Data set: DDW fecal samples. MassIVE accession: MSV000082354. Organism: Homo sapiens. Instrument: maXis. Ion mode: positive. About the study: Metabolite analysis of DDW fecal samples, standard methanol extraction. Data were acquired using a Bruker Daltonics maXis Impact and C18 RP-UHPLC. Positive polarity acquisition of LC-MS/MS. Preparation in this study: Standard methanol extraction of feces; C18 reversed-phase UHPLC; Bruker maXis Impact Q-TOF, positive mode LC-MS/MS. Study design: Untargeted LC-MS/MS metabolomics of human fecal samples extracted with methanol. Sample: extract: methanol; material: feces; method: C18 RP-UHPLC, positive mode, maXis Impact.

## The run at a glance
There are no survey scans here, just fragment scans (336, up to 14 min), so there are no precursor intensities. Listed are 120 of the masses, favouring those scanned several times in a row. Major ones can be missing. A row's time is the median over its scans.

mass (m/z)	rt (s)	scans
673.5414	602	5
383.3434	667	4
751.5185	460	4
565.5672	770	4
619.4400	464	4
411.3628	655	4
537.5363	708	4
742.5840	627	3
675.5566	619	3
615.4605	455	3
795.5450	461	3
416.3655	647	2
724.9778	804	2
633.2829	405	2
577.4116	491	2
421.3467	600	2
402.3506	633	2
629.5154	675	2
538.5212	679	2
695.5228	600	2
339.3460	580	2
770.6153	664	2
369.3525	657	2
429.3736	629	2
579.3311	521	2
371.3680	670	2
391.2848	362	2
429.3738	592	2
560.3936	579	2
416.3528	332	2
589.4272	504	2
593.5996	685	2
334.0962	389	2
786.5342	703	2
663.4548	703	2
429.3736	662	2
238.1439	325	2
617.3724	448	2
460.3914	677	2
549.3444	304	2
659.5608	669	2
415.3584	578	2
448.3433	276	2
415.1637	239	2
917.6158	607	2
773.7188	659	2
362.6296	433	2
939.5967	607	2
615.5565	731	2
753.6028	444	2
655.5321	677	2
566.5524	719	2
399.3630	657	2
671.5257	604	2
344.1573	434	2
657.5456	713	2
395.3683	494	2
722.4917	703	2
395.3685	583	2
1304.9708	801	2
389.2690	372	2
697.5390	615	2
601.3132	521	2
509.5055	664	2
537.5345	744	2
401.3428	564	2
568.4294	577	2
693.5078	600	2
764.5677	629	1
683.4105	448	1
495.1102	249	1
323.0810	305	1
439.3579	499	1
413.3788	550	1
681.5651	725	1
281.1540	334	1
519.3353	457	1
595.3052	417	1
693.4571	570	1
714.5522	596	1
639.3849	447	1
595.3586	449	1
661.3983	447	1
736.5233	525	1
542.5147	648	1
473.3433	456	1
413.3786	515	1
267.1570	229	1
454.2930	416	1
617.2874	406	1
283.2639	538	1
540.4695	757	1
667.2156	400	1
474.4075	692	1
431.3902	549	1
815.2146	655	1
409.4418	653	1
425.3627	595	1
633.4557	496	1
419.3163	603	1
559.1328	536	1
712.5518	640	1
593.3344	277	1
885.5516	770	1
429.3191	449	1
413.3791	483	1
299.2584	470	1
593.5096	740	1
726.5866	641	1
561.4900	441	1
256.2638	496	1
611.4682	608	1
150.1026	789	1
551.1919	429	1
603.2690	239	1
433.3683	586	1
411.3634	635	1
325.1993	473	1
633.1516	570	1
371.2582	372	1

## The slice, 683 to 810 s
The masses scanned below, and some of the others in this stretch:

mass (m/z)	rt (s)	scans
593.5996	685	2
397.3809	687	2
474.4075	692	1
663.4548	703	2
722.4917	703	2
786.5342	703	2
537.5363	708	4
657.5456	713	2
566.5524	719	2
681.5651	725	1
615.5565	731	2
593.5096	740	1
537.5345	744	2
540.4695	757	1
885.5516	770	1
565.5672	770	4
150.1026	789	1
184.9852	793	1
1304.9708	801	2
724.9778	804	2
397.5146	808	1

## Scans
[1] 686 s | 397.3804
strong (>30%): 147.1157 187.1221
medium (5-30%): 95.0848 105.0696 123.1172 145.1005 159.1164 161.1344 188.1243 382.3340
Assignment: Small ions: 159.1164 C12H15+, 145.1005 C11H13+, 123.1172 C9H15+, 105.0696 C8H9+, 95.0848 C7H11+. Formula: undetermined. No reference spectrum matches.

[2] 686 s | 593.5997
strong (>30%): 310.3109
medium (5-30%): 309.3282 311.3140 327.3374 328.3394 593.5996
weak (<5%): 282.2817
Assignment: [M+H]+ of C38H76N2O2; probably CCCCCCCCCCCCCCCCCC(=O)NCCNC(=O)CCCCCCCCCCCCCCCCC or a near isomer. Estimated probability 0.75. Class: Fatty Acyls.
Peak assignments:
- 310.3109 C20H40NO+
- 327.3374 C20H43N2O+
- 593.5996 C38H77N2O2+ (precursor)

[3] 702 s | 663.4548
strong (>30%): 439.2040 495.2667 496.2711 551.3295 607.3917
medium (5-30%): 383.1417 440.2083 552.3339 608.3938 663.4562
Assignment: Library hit: Tris(2,4-di-tert-butylphenyl)phosphate; C42H63O4P; [M+H]+; CC(C)(C)c1ccc(OP(=O)(Oc2ccc(C(C)(C)C)cc2C(C)(C)C)Oc2ccc(C(C)(C)C)cc2C(C)(C)C)c(C(C)(C)C)c1. Stereochemistry is not determined. (Organic acids and derivatives / Organic phosphoric acids and derivatives).
Peak assignments:
- 383.1417 C22H24O4P+
- 439.2040 C26H32O4P+
- 495.2667 C30H40O4P+
- 551.3295 C34H48O4P+
- 607.3917 C38H56O4P+ (C4H8 lost)
- 663.4562 C42H64O4P+ (precursor)

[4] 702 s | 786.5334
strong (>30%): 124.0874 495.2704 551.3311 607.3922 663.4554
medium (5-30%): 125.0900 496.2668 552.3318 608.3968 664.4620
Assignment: Formula: undetermined. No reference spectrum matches.

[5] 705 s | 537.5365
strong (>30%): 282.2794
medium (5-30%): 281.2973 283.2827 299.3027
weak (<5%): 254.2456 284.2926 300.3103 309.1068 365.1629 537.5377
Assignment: Ion formula probably C34H69N2O2+. This spectrum alone may not be enough to confirm it. Estimated probability 0.74.
Structure candidates for C34H68N2O2 [M+H]+, most likely first:
- N-[2-(hexadecanoylamino)ethyl]hexadecanamide, CCCCCCCCCCCCCCCC(=O)NCCNC(=O)CCCCCCCCCCCCCCC (0.42)
- none of these (0.58)
Peak assignments:
- 282.2794 C18H36NO+
- 537.5377 C34H69N2O2+ (precursor)

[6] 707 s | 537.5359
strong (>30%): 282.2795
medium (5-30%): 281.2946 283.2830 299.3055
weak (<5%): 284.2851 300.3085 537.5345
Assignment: Tentatively N-[2-(hexadecanoylamino)ethyl]hexadecanamide, CCCCCCCCCCCCCCCC(=O)NCCNC(=O)CCCCCCCCCCCCCCC or a related isomer (C34H68N2O2, [M+H]+). Estimated probability 0.54. Class: Fatty Acyls.
Peak assignments:
- 281.2946 C18H37N2+
- 282.2795 C18H36NO+
- 299.3055 C18H39N2O+
- 537.5345 C34H69N2O2+ (precursor)

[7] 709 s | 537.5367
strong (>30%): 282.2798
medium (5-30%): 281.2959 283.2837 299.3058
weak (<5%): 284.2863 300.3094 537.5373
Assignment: Tentatively N-[2-(hexadecanoylamino)ethyl]hexadecanamide, CCCCCCCCCCCCCCCC(=O)NCCNC(=O)CCCCCCCCCCCCCCC or a related isomer (C34H68N2O2, [M+H]+). Estimated probability 0.54. Class: Fatty Acyls.
Peak assignments:
- 281.2959 C18H37N2+
- 282.2798 C18H36NO+
- 299.3058 C18H39N2O+
- 537.5373 C34H69N2O2+ (precursor)

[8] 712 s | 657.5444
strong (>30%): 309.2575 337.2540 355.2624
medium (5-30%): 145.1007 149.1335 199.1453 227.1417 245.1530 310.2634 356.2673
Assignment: Ion C42H73O5+, likely [M+H]+ of C42H72O5; structure open. Estimated probability 0.85.
Structure candidates for C42H72O5 [M+H]+, most likely first:
- CCCCCCCCCCCCCCCCCC(=O)OC1CCC2(C)C(CCC3C2CC(=O)C2(C)C(C(C)CCC(=O)O)CCC32)C1 (in silico) (0.15)
- CCCCCCC(O)CC=CCCCCCCCCOC(=O)CCC(C)C1CCC2C3CCC4CC(O)CCC4(C)C3CC(=O)C12C (in silico) (0.03)
- none of these (0.82)
Peak assignments:
- 145.1007 C11H13+
- 227.1417 C16H19O+
- 245.1530 C16H21O2+
- 309.2575 C23H33+
- 337.2540 C24H33O+
- 355.2624 C24H35O2+

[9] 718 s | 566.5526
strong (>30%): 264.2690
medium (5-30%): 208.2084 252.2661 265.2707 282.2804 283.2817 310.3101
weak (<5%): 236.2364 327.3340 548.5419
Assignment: ceramide; Cer 18:1;O2/18:0; C36H71NO3; [M+H]+. Double-bond positions are not determined.
Peak assignments:
- 264.2690 C18H34N+
- 282.2804 C18H36NO+
- 310.3101 C20H40NO+
- 548.5419 C36H70NO2+ (H2O lost)

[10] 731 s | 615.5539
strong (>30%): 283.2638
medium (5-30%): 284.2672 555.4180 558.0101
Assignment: [M+H]+ of C37H74O6; probably CCCCCCCCCCCCCCCC(=O)OCCOCCOCCOCCOCCCCCCCCCCCCC or a near isomer. Estimated probability 0.72.
Peak assignments:
- 283.2638 C18H35O2+

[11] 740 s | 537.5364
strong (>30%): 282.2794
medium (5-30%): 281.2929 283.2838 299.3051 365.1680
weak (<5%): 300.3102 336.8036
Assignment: Tentatively N-[2-(hexadecanoylamino)ethyl]hexadecanamide, CCCCCCCCCCCCCCCC(=O)NCCNC(=O)CCCCCCCCCCCCCCC or a related isomer (C34H68N2O2, [M+H]+). Estimated probability 0.51. Class: Fatty Acyls.
Structure candidates for C34H68N2O2 [M+H]+, most likely first:
- N-[2-(hexadecanoylamino)ethyl]hexadecanamide, CCCCCCCCCCCCCCCC(=O)NCCNC(=O)CCCCCCCCCCCCCCC (0.39)
- none of these (0.61)
Peak assignments:
- 282.2794 C18H36NO+
- 299.3051 C18H39N2O+

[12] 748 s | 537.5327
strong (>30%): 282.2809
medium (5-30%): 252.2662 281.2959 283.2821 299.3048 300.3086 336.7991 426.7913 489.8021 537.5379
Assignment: Composition C34H69N2O2+; not identified further.

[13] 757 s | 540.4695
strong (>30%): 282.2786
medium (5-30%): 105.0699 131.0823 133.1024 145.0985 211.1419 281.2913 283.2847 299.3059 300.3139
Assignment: Small ions: 105.0699 C8H9+. Formula: undetermined. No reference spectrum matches.

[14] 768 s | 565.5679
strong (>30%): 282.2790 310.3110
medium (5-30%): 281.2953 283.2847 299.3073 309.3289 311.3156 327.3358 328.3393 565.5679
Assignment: [M+H]+ of C36H72N2O2; probably N-[2-(hexadecanoylamino)ethyl]octadecanamide, CCCCCCCCCCCCCCCCCC(=O)NCCNC(=O)CCCCCCCCCCCCCCC or a near isomer. Estimated probability 0.73. Class: Fatty Acyls.
Peak assignments:
- 281.2953 C18H37N2+
- 282.2790 C18H36NO+
- 299.3073 C18H39N2O+
- 310.3110 C20H40NO+
- 327.3358 C20H43N2O+
- 565.5679 C36H73N2O2+ (precursor)

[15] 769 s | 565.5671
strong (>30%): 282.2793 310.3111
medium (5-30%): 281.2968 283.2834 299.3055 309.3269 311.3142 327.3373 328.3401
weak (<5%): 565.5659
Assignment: [M+H]+ of C36H72N2O2; probably N-[2-(hexadecanoylamino)ethyl]octadecanamide, CCCCCCCCCCCCCCCCCC(=O)NCCNC(=O)CCCCCCCCCCCCCCC or a near isomer. Estimated probability 0.73. Class: Fatty Acyls.
Peak assignments:
- 282.2793 C18H36NO+
- 299.3055 C18H39N2O+
- 309.3269 C20H41N2+
- 310.3111 C20H40NO+
- 327.3373 C20H43N2O+
- 565.5659 C36H73N2O2+ (precursor)

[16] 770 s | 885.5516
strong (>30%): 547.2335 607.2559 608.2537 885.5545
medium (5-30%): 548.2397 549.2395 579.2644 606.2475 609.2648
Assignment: Ion C55H73N4O6+, likely [M+H]+ of C55H72N4O6; structure open. Estimated probability 0.90. Class: Tetrapyrroles and derivatives.
Peak assignments:
- 547.2335 C33H31N4O4+
- 606.2475 C35H34N4O6+•
- 607.2559 C35H35N4O6+
- 885.5545 C55H73N4O6+ (precursor)

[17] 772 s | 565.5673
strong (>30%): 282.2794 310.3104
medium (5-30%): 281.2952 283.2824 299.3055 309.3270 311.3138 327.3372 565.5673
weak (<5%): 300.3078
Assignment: [M+H]+ of C36H72N2O2; probably N-[2-(hexadecanoylamino)ethyl]octadecanamide, CCCCCCCCCCCCCCCCCC(=O)NCCNC(=O)CCCCCCCCCCCCCCC or a near isomer. Estimated probability 0.73. Class: Fatty Acyls.
Peak assignments:
- 281.2952 C18H37N2+
- 282.2794 C18H36NO+
- 299.3055 C18H39N2O+
- 309.3270 C20H41N2+
- 310.3104 C20H40NO+
- 327.3372 C20H43N2O+
- 565.5673 C36H73N2O2+ (precursor)

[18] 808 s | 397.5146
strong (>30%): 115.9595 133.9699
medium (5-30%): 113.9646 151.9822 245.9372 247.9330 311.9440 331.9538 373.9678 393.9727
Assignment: Reads as inorganic or metal-containing ion. Estimated probability 0.80.

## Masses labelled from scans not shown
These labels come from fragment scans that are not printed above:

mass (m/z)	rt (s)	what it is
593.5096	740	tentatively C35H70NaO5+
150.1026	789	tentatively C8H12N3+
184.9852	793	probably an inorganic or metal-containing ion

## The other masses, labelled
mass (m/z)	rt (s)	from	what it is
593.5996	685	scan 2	likely CCCCCCCCCCCCCCCCCC(=O)NCCNC(=O)CCCCCCCCCCCCCCCCC or an isomer, C38H76N2O2 [M+H]+, usually a lab contaminant
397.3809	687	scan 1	not assigned
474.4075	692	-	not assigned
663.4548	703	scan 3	putatively Tris(2,4-di-tert-butylphenyl)phosphate, C42H63O4P [M+H]+, usually a lab contaminant
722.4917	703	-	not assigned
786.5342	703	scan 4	not assigned
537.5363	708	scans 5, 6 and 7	tentatively N-[2-(hexadecanoylamino)ethyl]hexadecanamide or an isomer, C34H68N2O2 [M+H]+, usually a lab contaminant
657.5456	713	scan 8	probably C42H72O5 [M+H]+
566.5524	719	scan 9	Cer 18:1;O2/18:0, C36H71NO3 [M+H]+
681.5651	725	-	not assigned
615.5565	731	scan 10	likely CCCCCCCCCCCCCCCC(=O)OCCOCCOCCOCCOCCCCCCCCCCCCC or an isomer, C37H74O6 [M+H]+, usually a lab contaminant
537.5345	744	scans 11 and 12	tentatively N-[2-(hexadecanoylamino)ethyl]hexadecanamide or an isomer, C34H68N2O2 [M+H]+, usually a lab contaminant
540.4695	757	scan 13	not assigned
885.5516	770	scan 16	probably C55H72N4O6 [M+H]+
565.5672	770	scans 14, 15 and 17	likely N-[2-(hexadecanoylamino)ethyl]octadecanamide or an isomer, C36H72N2O2 [M+H]+, usually a lab contaminant
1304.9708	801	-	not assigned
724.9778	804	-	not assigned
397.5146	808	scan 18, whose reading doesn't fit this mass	not assigned